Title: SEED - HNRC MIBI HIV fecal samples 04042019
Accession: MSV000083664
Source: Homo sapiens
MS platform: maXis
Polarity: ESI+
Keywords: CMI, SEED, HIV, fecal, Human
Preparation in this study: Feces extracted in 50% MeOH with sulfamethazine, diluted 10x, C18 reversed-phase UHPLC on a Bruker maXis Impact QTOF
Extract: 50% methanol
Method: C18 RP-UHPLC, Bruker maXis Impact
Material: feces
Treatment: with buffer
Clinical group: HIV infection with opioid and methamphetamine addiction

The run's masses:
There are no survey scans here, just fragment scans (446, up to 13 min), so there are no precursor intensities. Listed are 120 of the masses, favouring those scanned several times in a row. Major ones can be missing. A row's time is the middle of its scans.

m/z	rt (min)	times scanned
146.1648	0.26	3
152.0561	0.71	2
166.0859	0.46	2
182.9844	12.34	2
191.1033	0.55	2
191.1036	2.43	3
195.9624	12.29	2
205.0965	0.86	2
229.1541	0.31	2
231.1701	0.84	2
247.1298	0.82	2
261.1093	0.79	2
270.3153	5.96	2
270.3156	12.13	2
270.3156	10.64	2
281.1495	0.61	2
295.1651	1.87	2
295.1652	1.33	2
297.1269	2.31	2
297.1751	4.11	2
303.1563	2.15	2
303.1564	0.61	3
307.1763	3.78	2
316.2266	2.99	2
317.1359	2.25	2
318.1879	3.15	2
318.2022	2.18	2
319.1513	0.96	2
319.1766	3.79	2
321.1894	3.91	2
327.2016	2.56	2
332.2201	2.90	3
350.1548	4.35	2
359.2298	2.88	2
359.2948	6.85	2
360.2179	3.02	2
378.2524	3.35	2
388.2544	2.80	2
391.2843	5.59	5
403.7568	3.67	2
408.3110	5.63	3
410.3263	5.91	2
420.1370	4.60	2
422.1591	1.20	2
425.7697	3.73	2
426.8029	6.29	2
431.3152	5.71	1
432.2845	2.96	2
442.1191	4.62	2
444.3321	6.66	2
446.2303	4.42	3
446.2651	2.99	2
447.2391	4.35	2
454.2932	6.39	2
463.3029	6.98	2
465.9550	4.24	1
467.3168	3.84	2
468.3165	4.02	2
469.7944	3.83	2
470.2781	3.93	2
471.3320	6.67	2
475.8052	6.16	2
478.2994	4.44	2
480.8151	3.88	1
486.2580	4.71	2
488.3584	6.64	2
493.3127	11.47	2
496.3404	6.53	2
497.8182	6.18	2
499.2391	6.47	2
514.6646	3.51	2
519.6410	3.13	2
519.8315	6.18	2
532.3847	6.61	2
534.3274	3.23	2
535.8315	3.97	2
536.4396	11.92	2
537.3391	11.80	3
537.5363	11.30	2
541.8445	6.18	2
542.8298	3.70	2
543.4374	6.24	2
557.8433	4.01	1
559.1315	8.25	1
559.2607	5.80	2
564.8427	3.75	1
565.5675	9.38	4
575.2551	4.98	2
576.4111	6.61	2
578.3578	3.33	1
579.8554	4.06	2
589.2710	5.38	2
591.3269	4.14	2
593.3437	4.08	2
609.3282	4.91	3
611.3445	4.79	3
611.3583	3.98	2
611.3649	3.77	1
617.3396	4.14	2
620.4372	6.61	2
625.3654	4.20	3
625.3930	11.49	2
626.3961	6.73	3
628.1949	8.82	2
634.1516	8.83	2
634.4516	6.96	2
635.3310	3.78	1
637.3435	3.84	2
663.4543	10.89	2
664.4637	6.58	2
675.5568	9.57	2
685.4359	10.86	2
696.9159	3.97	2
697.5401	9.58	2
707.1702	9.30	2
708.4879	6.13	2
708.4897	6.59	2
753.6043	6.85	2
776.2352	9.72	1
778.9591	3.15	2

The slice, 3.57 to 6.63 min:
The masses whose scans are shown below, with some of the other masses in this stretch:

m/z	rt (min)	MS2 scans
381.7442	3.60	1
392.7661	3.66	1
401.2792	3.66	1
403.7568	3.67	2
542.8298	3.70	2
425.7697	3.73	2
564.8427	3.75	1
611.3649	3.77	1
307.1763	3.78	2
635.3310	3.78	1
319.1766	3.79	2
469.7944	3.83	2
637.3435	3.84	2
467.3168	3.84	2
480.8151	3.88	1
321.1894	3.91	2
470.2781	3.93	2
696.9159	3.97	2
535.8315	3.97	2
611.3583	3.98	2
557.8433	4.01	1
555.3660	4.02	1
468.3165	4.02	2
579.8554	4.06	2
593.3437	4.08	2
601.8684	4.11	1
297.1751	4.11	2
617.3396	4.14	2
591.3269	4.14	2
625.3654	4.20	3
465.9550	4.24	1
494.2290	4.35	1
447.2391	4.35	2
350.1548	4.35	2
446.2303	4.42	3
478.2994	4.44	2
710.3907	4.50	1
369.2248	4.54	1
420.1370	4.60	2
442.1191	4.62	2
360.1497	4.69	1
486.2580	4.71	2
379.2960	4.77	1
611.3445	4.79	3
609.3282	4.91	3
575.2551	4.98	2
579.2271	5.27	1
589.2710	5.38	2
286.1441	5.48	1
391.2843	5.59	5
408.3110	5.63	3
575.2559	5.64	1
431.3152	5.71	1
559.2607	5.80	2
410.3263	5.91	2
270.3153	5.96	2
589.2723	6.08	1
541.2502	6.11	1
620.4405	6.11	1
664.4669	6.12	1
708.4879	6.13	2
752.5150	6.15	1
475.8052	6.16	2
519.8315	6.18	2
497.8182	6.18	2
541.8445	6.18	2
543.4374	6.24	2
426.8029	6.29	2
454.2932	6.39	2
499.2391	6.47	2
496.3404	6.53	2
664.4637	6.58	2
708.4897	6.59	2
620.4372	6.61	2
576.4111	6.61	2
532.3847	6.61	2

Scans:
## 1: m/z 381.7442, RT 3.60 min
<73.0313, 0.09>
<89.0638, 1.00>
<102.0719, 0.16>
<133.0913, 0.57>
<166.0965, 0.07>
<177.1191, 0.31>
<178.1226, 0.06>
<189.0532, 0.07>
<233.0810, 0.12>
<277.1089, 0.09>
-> Fragments with one fitting formula: 166.0965 C8H12N3O+.

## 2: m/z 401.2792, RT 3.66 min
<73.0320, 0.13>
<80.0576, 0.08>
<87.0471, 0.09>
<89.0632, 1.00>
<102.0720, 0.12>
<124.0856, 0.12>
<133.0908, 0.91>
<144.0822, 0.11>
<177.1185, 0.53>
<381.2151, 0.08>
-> Fragments with one fitting formula: 124.0856 C6H10N3+.

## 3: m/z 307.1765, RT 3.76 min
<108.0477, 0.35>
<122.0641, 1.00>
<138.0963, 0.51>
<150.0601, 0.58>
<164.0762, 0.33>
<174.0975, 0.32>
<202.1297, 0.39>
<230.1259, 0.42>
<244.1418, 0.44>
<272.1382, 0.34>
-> Tentative composition C15H23N4O3+. Some main peaks are unassigned, so the spectrum may be mixed.

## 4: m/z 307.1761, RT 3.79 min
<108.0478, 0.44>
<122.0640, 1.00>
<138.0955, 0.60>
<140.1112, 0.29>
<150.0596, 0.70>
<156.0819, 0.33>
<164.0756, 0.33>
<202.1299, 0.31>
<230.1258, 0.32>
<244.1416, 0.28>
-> Tentative composition C15H23N4O3+. Some main peaks are unassigned, so the spectrum may be mixed.

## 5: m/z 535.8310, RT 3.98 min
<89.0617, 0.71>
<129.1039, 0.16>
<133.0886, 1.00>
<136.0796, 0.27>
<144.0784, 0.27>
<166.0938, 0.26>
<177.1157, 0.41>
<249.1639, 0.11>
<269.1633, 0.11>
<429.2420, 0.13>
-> Unknown.

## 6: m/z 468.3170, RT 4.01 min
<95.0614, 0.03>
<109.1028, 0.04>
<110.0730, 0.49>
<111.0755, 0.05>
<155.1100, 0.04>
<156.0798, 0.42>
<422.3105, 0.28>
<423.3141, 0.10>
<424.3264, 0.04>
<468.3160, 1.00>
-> Losses from the precursor: CH2O2 to 422.3105. Fragments with one fitting formula: 156.0798 C11H10N+.

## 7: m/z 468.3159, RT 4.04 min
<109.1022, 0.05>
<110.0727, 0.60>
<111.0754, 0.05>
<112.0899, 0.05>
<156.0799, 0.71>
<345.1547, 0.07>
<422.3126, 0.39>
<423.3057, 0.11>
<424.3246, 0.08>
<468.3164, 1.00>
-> Losses from the precursor: CO2 to 424.3246. Fragments with one fitting formula: 156.0799 C11H10N+.

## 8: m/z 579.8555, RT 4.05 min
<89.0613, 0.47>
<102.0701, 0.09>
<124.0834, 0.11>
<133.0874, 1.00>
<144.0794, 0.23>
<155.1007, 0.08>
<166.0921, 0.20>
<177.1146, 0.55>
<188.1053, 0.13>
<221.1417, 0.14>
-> Fragments with one fitting formula: 144.0794 C10H10N+.

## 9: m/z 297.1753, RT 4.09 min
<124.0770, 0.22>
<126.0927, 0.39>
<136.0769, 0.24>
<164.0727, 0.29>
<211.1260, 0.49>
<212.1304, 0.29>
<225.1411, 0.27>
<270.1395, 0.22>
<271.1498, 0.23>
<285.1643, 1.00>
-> Unknown.

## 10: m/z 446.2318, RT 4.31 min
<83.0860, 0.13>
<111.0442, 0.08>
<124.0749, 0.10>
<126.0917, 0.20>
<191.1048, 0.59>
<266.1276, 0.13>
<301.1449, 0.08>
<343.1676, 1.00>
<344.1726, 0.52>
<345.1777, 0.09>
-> Fragments with one fitting formula: 111.0442 C6H7O2+.

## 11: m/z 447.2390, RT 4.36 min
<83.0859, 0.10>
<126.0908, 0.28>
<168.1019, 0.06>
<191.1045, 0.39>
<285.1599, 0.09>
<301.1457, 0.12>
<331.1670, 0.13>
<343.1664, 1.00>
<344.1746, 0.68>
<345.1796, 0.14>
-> Fragments with one fitting formula: 168.1019 C9H14NO2+, 126.0908 C7H12NO+, 83.0859 C6H11+.

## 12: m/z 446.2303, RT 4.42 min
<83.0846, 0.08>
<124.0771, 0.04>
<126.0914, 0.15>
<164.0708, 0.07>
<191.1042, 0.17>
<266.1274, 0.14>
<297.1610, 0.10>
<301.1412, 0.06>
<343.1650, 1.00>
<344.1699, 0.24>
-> Fragments with one fitting formula: 126.0914 C7H12NO+, 83.0846 C6H11+.

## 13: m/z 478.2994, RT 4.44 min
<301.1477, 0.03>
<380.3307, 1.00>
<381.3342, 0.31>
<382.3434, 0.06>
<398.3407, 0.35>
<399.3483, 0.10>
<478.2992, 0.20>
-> Tentative composition C27H44NO4S+. Estimated probability 0.63.
Peak assignments:
478.2992 = C27H44NO4S+ precursor
398.3407 = C27H44NO+
382.3434 = C27H44N+
380.3307 = C27H42N+

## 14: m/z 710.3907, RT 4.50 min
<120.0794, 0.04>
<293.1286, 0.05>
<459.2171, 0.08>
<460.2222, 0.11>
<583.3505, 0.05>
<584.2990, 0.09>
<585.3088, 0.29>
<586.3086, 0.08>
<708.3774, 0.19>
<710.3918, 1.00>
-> Level 4: C39H48FN9O3 | [M+H]+.
Peak assignments:
710.3918 = C39H49FN9O3+ precursor
586.3086 = C36H37FN7+
120.0794 = C8H10N+

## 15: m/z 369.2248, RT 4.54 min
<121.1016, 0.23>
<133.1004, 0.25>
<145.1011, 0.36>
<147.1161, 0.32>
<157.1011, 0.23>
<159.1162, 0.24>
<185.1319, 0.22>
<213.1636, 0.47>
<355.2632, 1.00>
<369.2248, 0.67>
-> Tentative composition C18H34NaO6+. The call may need more than this one scan. Estimated probability 0.54.
Ranked candidates for C18H34O6 [M+Na]+:
13% Phloionic acid, O=C(O)CCCCCCCC(O)C(O)CCCCCCCC(=O)O
87% other
Peak assignments:
369.2248 = C18H34NaO6+ precursor
213.1636 = C16H21+
185.1319 = C14H17+
159.1162 = C12H15+
157.1011 = C12H13+
147.1161 = C11H15+
145.1011 = C11H13+
133.1004 = C10H13+
121.1016 = C9H13+

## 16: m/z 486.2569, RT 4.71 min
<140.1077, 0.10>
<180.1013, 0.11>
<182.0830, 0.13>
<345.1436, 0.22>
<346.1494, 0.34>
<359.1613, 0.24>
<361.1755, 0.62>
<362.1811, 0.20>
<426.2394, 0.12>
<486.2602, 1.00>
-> Ion C26H36N3O6+, likely [M+H]+ of C26H35N3O6; structure open. Estimated probability 0.76.
Peak assignments:
486.2602 = C26H36N3O6+ precursor
361.1755 = C19H25N2O5+
359.1613 = C24H23O3+
346.1494 = C18H22N2O5+•
345.1436 = C18H21N2O5+
182.0830 = C12H10N2+•
180.1013 = C10H14NO2+

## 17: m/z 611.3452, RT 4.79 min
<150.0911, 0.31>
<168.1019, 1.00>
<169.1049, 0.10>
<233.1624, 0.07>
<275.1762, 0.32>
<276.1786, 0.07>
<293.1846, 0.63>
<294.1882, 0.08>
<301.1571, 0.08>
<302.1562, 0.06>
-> Tentative composition C33H47N4O7+. This scan alone may not settle the call. Estimated probability 0.83.
Peak assignments:
301.1571 = C22H21O+
293.1846 = C16H25N2O3+
168.1019 = C9H14NO2+
150.0911 = C9H12NO+

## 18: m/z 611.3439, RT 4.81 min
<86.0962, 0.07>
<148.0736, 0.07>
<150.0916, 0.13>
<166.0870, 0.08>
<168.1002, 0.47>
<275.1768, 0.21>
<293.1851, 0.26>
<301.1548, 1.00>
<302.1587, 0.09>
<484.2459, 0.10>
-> Tentative composition C33H47N4O7+. The call may need more than this one scan. Estimated probability 0.62.
Peak assignments:
484.2459 = C31H34NO4+
301.1548 = C17H21N2O3+
293.1851 = C16H25N2O3+
150.0916 = C9H12NO+
86.0962 = C5H12N+

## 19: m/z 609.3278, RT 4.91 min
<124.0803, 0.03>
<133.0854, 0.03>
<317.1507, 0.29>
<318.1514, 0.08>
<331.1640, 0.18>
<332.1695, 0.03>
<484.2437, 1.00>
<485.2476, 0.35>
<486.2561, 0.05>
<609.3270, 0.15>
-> Tentative composition C33H45N4O7+. This scan alone may not settle the call. Estimated probability 0.75.
Peak assignments:
609.3270 = C33H45N4O7+ precursor
486.2561 = C26H36N3O6+
331.1640 = C18H23N2O4+

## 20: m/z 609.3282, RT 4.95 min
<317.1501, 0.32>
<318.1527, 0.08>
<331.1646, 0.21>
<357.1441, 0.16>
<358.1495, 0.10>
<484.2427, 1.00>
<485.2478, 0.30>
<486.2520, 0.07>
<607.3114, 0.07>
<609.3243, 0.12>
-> Ion C33H45N4O7+, likely [M+H]+ of C33H44N4O7; structure open. Estimated probability 0.79. Likely class: Tetrapyrroles and derivatives. This scan alone may not settle the call.
Peak assignments:
609.3243 = C33H45N4O7+ precursor
484.2427 = C26H34N3O6+
358.1495 = C19H22N2O5+•
357.1441 = C19H21N2O5+
331.1646 = C18H23N2O4+
317.1501 = C20H19N3O+•

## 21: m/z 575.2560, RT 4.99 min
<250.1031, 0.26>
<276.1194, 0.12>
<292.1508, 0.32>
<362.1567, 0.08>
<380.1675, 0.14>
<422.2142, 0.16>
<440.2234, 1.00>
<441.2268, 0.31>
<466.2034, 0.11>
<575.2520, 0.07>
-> [M+H]+ of C33H35FN2O6; best candidate, uncertain: para-Hydroxyatorvastatin, CC(C)c1c(C(=O)Nc2ccc(O)cc2)c(-c2ccccc2)c(-c2ccc(F)cc2)n1CCC(O)CC(O)CC(=O)O. Estimated probability 0.63. Likely class: Pyrroles.
Ranked candidates for C33H35FN2O6 [M+H]+:
63% para-Hydroxyatorvastatin, CC(C)c1c(C(=O)Nc2ccc(O)cc2)c(-c2ccccc2)c(-c2ccc(F)cc2)n1CCC(O)CC(O)CC(=O)O
12% ortho-Hydroxyatorvastatin, CC(C)c1c(C(=O)Nc2ccccc2O)c(-c2ccccc2)c(-c2ccc(F)cc2)n1CCC(O)CC(O)CC(=O)O
25% other
Peak assignments:
575.2520 = C33H36FN2O6+ precursor
466.2034 = C30H27FN2O2+•
422.2142 = C29H27FN2+•
380.1675 = C26H21FN2+•
362.1567 = C19H24NO6+

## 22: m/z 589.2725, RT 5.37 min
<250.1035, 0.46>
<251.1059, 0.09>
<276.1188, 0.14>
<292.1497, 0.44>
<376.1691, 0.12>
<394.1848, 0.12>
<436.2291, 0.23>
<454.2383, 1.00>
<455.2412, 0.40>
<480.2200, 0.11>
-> Ion C34H38FN2O6+, likely [M+H]+ of C34H37FN2O6; structure open. Estimated probability 0.98. Likely class: Pyrroles.
Ranked candidates for C34H37FN2O6 [M+H]+:
6% COC(=O)CC(O)CC(O)CCn1c(-c2ccc(F)cc2)c(-c2ccccc2)c(C(=O)Nc2ccc(O)cc2)c1C(C)C (in silico)
6% COC(=O)CC(O)CC(O)CCn1c(-c2ccc(F)cc2)c(-c2ccccc2)c(C(=O)Nc2ccccc2O)c1C(C)C (in silico)
88% other
Peak assignments:
480.2200 = C31H29FN2O2+•
436.2291 = C30H29FN2+•
292.1497 = C20H19FN+

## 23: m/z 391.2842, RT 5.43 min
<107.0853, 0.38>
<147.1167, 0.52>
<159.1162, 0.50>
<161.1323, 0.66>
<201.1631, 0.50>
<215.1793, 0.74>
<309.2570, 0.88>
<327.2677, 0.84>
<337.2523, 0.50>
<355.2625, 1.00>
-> Neutral formula C24H38O4 ([M+H]+); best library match 12-Ketolithocholic acid, SMILES CC(CCC(=O)O)C1CCC2C3CCC4CC(O)CCC4(C)C3CC(=O)C12C. Belongs to Steroids and steroid derivatives.
Peak assignments:
355.2625 = C24H35O2+
337.2523 = C24H33O+
327.2677 = C23H35O+
309.2570 = C23H33+
215.1793 = C16H23+
201.1631 = C15H21+
161.1323 = C12H17+
159.1162 = C12H15+
147.1167 = C11H15+
107.0853 = C8H11+

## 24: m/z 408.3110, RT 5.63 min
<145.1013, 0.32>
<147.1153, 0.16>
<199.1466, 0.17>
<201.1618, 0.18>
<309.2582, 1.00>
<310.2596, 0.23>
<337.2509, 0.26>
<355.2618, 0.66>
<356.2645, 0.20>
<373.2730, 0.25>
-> This mass peaks at the same time as that of scan 23, and together they fit one molecule, C24H38O4, as [M+H]+ there and [M+NH4]+ here. [M+NH4]+ of C24H38O4; best candidate, uncertain: 12-Ketolithocholic acid, CC(CCC(=O)O)C1CCC2C3CCC4CC(O)CCC4(C)C3CC(=O)C12C. Estimated probability 0.56.
Ranked candidates for C24H38O4 [M+NH4]+:
56% 12-Ketolithocholic acid, CC(CCC(=O)O)C1CCC2C3CCC4CC(O)CCC4(C)C3CC(=O)C12C
7% 7beta-Hydroxy-12-oxo-5beta-cholan-24-oic Acid, CC(CCC(=O)O)C1CCC2C3C(O)CC4CCCCC4(C)C3CC(=O)C12C
6% 3a,7k-chenodeoxy-cholic-acid, CC(CCC(=O)O)C1CCC2C3C(=O)CC4CC(O)CCC4(C)C3CCC12C
31% other
Peak assignments:
373.2730 = C24H37O3+
355.2618 = C24H35O2+
337.2509 = C24H33O+
199.1466 = C15H19+
147.1153 = C11H15+
145.1013 = C11H13+

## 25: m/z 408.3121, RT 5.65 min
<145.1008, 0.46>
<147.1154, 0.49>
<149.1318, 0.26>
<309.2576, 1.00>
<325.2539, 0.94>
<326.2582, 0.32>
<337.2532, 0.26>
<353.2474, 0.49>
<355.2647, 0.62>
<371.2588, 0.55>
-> This mass peaks at the same time as that of scan 23, and the two masses fit one molecule, C24H38O4, as [M+H]+ there and [M+NH4]+ here. From this scan alone: Fragments with one fitting formula: 149.1318 C11H17+, 145.1008 C11H13+.

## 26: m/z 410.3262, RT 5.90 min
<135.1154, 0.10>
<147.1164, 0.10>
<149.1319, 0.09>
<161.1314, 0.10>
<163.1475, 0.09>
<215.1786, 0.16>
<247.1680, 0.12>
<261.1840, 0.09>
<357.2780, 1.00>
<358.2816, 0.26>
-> Formula C24H40O4, ion [M+NH4]+. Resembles Deoxycholic acid (CC(CCC(=O)O)C1CCC2C3CCC4CC(O)CCC4(C)C3CC(O)C12C) but not peak for peak; possibly an isomer. The spectrum does not separate it from ChenoDeoxyCholic acid (CC(CCC(=O)O)C1CCC2C3C(O)CC4CC(O)CCC4(C)C3CCC12C). Class: Steroids and steroid derivatives.
Peak assignments:
357.2780 = C24H37O2+
215.1786 = C16H23+
163.1475 = C12H19+
161.1314 = C12H17+
149.1319 = C11H17+
147.1164 = C11H15+
135.1154 = C10H15+

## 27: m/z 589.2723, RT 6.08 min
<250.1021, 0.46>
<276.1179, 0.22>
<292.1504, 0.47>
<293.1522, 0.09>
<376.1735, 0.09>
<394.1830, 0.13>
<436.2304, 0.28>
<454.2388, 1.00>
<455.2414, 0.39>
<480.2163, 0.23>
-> Ion C34H38FN2O6+, likely [M+H]+ of C34H37FN2O6; structure open. Estimated probability 0.97.
Ranked candidates for C34H37FN2O6 [M+H]+:
6% COC(=O)CC(O)CC(O)CCn1c(-c2ccc(F)cc2)c(-c2ccccc2)c(C(=O)Nc2ccc(O)cc2)c1C(C)C (in silico)
6% COC(=O)CC(O)CC(O)CCn1c(-c2ccc(F)cc2)c(-c2ccccc2)c(C(=O)Nc2ccccc2O)c1C(C)C (in silico)
88% other
Peak assignments:
436.2304 = C30H29FN2+•
394.1830 = C27H23FN2+•
376.1735 = C20H26NO6+
276.1179 = C19H15FN+
250.1021 = C17H13FN+

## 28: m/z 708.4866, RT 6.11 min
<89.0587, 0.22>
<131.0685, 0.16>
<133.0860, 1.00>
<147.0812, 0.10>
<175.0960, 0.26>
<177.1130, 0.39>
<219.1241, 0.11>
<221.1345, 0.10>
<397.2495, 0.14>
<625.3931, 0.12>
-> Fragments with one fitting formula: 133.0860 C6H13O3+, 89.0587 C4H9O2+. Often a marker: 133.0860 (polyethylene glycol unit), 89.0587 (polyethylene glycol unit); isomers are possible.

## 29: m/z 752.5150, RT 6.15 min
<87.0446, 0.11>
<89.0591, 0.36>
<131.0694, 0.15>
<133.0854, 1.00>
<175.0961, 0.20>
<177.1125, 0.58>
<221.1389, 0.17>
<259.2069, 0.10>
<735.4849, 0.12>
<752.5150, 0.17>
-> Ion C38H74NO13+, likely [M+NH4]+ of C38H70O13; structure open. Estimated probability 0.92.
Ranked candidates for C38H70O13 [M+NH4]+:
48% CC(C)(C)CC(C)(C)c1ccc(OCCOCCOCCOCCOCCOCCOCCOCCOCCOCCOCCOCCO)cc1
7% CCCCCCCCc1ccc(OCCOCCOCCOCCOCCOCCOCCOCCOCCOCCOCCOCCO)cc1
45% other
Peak assignments:
752.5150 = C38H74NO13+ precursor
735.4849 = C38H71O13+
175.0961 = C8H15O4+
133.0854 = C6H13O3+
131.0694 = C6H11O3+
89.0591 = C4H9O2+
87.0446 = C4H7O2+

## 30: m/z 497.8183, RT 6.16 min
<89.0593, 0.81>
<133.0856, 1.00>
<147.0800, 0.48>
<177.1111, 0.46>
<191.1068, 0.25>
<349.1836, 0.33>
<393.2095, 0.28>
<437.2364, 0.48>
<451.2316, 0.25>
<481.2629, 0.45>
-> Fragments with one fitting formula: 133.0856 C6H13O3+, 89.0593 C4H9O2+. Often a marker: 133.0856 (polyethylene glycol unit), 89.0593 (polyethylene glycol unit); isomers are possible.

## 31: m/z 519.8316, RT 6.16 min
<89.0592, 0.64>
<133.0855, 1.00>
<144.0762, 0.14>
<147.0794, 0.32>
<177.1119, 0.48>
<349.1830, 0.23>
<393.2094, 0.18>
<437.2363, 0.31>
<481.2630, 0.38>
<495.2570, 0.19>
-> Fragments with one fitting formula: 144.0762 C5H10N3O2+, 133.0855 C6H13O3+, 89.0592 C4H9O2+. Often a marker: 133.0855 (polyethylene glycol unit), 89.0592 (polyethylene glycol unit); isomers are possible.

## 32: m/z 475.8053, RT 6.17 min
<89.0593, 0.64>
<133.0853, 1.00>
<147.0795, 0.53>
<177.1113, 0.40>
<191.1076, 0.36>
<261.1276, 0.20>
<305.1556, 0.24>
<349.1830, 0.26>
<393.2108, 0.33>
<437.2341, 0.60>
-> Fragments with one fitting formula: 133.0853 C6H13O3+, 89.0593 C4H9O2+. Often a marker: 133.0853 (polyethylene glycol unit), 89.0593 (polyethylene glycol unit); isomers are possible.

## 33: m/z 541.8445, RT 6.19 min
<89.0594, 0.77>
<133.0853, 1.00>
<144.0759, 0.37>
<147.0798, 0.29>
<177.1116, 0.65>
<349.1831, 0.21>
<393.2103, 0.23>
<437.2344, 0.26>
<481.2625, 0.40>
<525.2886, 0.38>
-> Fragments with one fitting formula: 144.0759 C5H10N3O2+, 133.0853 C6H13O3+, 89.0594 C4H9O2+. Often a marker: 133.0853 (polyethylene glycol unit), 89.0594 (polyethylene glycol unit); isomers are possible.

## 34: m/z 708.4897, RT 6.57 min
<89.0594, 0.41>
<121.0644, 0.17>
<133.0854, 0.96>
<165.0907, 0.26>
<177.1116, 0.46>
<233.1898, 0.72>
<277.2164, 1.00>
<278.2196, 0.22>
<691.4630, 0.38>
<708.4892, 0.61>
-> [M+NH4]+ of C36H66O12; best candidate, uncertain: Octoxynol-11, CC(C)(C)CC(C)(C)c1ccc(OCCOCCOCCOCCOCCOCCOCCOCCOCCOCCOCCO)cc1. Estimated probability 0.56.
Ranked candidates for C36H66O12 [M+NH4]+:
56% Octoxynol-11, CC(C)(C)CC(C)(C)c1ccc(OCCOCCOCCOCCOCCOCCOCCOCCOCCOCCOCCO)cc1
8% CCCCCCCCc1ccc(OCCOCCOCCOCCOCCOCCOCCOCCOCCOCCOCCO)cc1
36% other
Peak assignments:
708.4892 = C36H70NO12+ precursor
691.4630 = C36H67O12+
277.2164 = C18H29O2+
233.1898 = C16H25O+
177.1116 = C8H17O4+
165.0907 = C10H13O2+
133.0854 = C6H13O3+
121.0644 = C8H9O+
89.0594 = C4H9O2+

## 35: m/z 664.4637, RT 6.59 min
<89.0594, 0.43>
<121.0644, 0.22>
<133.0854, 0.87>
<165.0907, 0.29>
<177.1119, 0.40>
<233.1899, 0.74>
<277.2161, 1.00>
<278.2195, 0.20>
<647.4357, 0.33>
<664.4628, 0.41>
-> [M+NH4]+ of C34H62O11; best candidate, uncertain: Oxtoxynol-10, CC(C)(C)CC(C)(C)c1ccc(OCCOCCOCCOCCOCCOCCOCCOCCOCCOCCO)cc1. Estimated probability 0.59. Likely class: Benzene and substituted derivatives.
Ranked candidates for C34H62O11 [M+NH4]+:
59% Oxtoxynol-10, CC(C)(C)CC(C)(C)c1ccc(OCCOCCOCCOCCOCCOCCOCCOCCOCCOCCO)cc1
10% CCCCCCCCc1ccc(OCCOCCOCCOCCOCCOCCOCCOCCOCCOCCO)cc1
4% CCCCCC(C)(C)c1ccc(OCCOCCOCCOCCOCCOCCOCCOCCOCCOCCO)cc1
27% other
Peak assignments:
664.4628 = C34H66NO11+ precursor
647.4357 = C34H63O11+
277.2161 = C18H29O2+
233.1899 = C16H25O+
177.1119 = C8H17O4+
165.0907 = C10H13O2+
133.0854 = C6H13O3+
121.0644 = C8H9O+
89.0594 = C4H9O2+

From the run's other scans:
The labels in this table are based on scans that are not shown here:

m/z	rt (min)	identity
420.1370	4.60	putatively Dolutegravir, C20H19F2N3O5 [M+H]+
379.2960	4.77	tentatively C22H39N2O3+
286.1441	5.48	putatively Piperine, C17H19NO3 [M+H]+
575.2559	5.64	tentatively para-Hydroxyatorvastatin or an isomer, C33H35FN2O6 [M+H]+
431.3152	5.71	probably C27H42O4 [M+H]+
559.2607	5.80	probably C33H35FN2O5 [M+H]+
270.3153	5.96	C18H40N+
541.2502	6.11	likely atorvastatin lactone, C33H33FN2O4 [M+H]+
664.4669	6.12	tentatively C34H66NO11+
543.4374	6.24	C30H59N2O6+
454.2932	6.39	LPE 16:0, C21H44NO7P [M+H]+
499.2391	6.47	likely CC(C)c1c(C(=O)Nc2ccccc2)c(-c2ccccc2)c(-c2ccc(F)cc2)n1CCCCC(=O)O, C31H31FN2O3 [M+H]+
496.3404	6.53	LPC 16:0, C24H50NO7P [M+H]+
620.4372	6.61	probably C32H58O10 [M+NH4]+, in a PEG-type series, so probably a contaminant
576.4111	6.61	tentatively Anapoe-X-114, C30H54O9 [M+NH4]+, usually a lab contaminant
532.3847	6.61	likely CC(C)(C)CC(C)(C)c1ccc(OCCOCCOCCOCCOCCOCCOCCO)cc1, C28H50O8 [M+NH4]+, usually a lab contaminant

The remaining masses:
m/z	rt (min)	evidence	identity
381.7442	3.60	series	likely a PEG-type polymer or detergent, one of a series 44.026 Da apart in neutral mass
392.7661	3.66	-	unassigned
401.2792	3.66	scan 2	unassigned
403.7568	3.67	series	likely a PEG-type polymer or detergent, one of a series 44.026 Da apart in neutral mass
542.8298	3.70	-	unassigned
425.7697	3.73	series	likely a PEG-type polymer or detergent, one of a series 44.026 Da apart in neutral mass
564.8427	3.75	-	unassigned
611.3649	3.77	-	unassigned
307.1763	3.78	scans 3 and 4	tentatively C15H23N4O3+ (the spectrum may be mixed)
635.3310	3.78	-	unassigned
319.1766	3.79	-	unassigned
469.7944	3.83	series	likely a PEG-type polymer or detergent, one of a series 44.026 Da apart in neutral mass
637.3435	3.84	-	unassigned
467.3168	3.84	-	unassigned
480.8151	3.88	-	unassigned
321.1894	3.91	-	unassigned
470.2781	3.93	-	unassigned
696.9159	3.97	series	likely a PEG-type polymer or detergent, one of a series 44.026 Da apart in neutral mass
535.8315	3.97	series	likely a PEG-type polymer or detergent, one of a series 44.026 Da apart in neutral mass
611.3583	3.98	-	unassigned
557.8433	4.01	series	likely a PEG-type polymer or detergent, one of a series 44.026 Da apart in neutral mass
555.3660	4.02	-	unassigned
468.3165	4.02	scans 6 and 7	unassigned
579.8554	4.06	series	likely a PEG-type polymer or detergent, one of a series 44.026 Da apart in neutral mass
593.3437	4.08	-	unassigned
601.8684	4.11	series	likely a PEG-type polymer or detergent, one of a series 44.026 Da apart in neutral mass
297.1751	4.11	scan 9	unassigned
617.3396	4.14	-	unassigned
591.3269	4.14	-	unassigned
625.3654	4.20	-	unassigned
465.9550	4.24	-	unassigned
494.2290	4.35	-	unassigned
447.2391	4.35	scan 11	unassigned
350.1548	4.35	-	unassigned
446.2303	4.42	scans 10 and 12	unassigned
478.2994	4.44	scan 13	tentatively C27H44NO4S+
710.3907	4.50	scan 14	probably C39H48FN9O3 [M+H]+
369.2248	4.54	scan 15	tentatively C18H34NaO6+
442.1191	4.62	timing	probably [M+Na]+ of the molecule that gives 420.1370 (putatively Dolutegravir)
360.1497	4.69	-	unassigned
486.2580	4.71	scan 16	probably C26H35N3O6 [M+H]+
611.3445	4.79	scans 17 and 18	tentatively C33H47N4O7+
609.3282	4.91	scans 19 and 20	probably C33H44N4O7 [M+H]+
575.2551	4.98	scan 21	tentatively para-Hydroxyatorvastatin, C33H35FN2O6 [M+H]+
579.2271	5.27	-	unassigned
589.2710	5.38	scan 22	probably C34H37FN2O6 [M+H]+
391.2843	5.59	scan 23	putatively 12-Ketolithocholic acid, C24H38O4 [M+H]+
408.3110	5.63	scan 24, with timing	probably [M+NH4]+ of the molecule that gives 391.2843 (putatively 12-Ketolithocholic acid)
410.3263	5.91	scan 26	tentatively Deoxycholic acid or an isomer, C24H40O4 [M+NH4]+
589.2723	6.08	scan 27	probably C34H37FN2O6 [M+H]+
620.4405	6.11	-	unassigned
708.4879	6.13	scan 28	unassigned
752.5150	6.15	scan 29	probably C38H70O13 [M+NH4]+
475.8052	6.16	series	likely a PEG-type polymer or detergent, one of a series 44.026 Da apart in neutral mass
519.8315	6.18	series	likely a PEG-type polymer or detergent, one of a series 44.026 Da apart in neutral mass
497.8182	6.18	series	likely a PEG-type polymer or detergent, one of a series 44.026 Da apart in neutral mass
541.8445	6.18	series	likely a PEG-type polymer or detergent, one of a series 44.026 Da apart in neutral mass
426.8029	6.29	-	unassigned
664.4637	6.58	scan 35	tentatively Oxtoxynol-10, C34H62O11 [M+NH4]+, usually a lab contaminant
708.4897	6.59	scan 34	tentatively Octoxynol-11, C36H66O12 [M+NH4]+, usually a lab contaminant

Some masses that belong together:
- At 4.60 min, 2 masses probably come from one molecule, putatively Dolutegravir (C20H19F2N3O5): 420.1370 [M+H]+ and 442.1191 [M+Na]+.
- At 5.59 min, 2 masses probably come from one molecule, putatively 12-Ketolithocholic acid (C24H38O4): 391.2843 [M+H]+ and 408.3110 [M+NH4]+.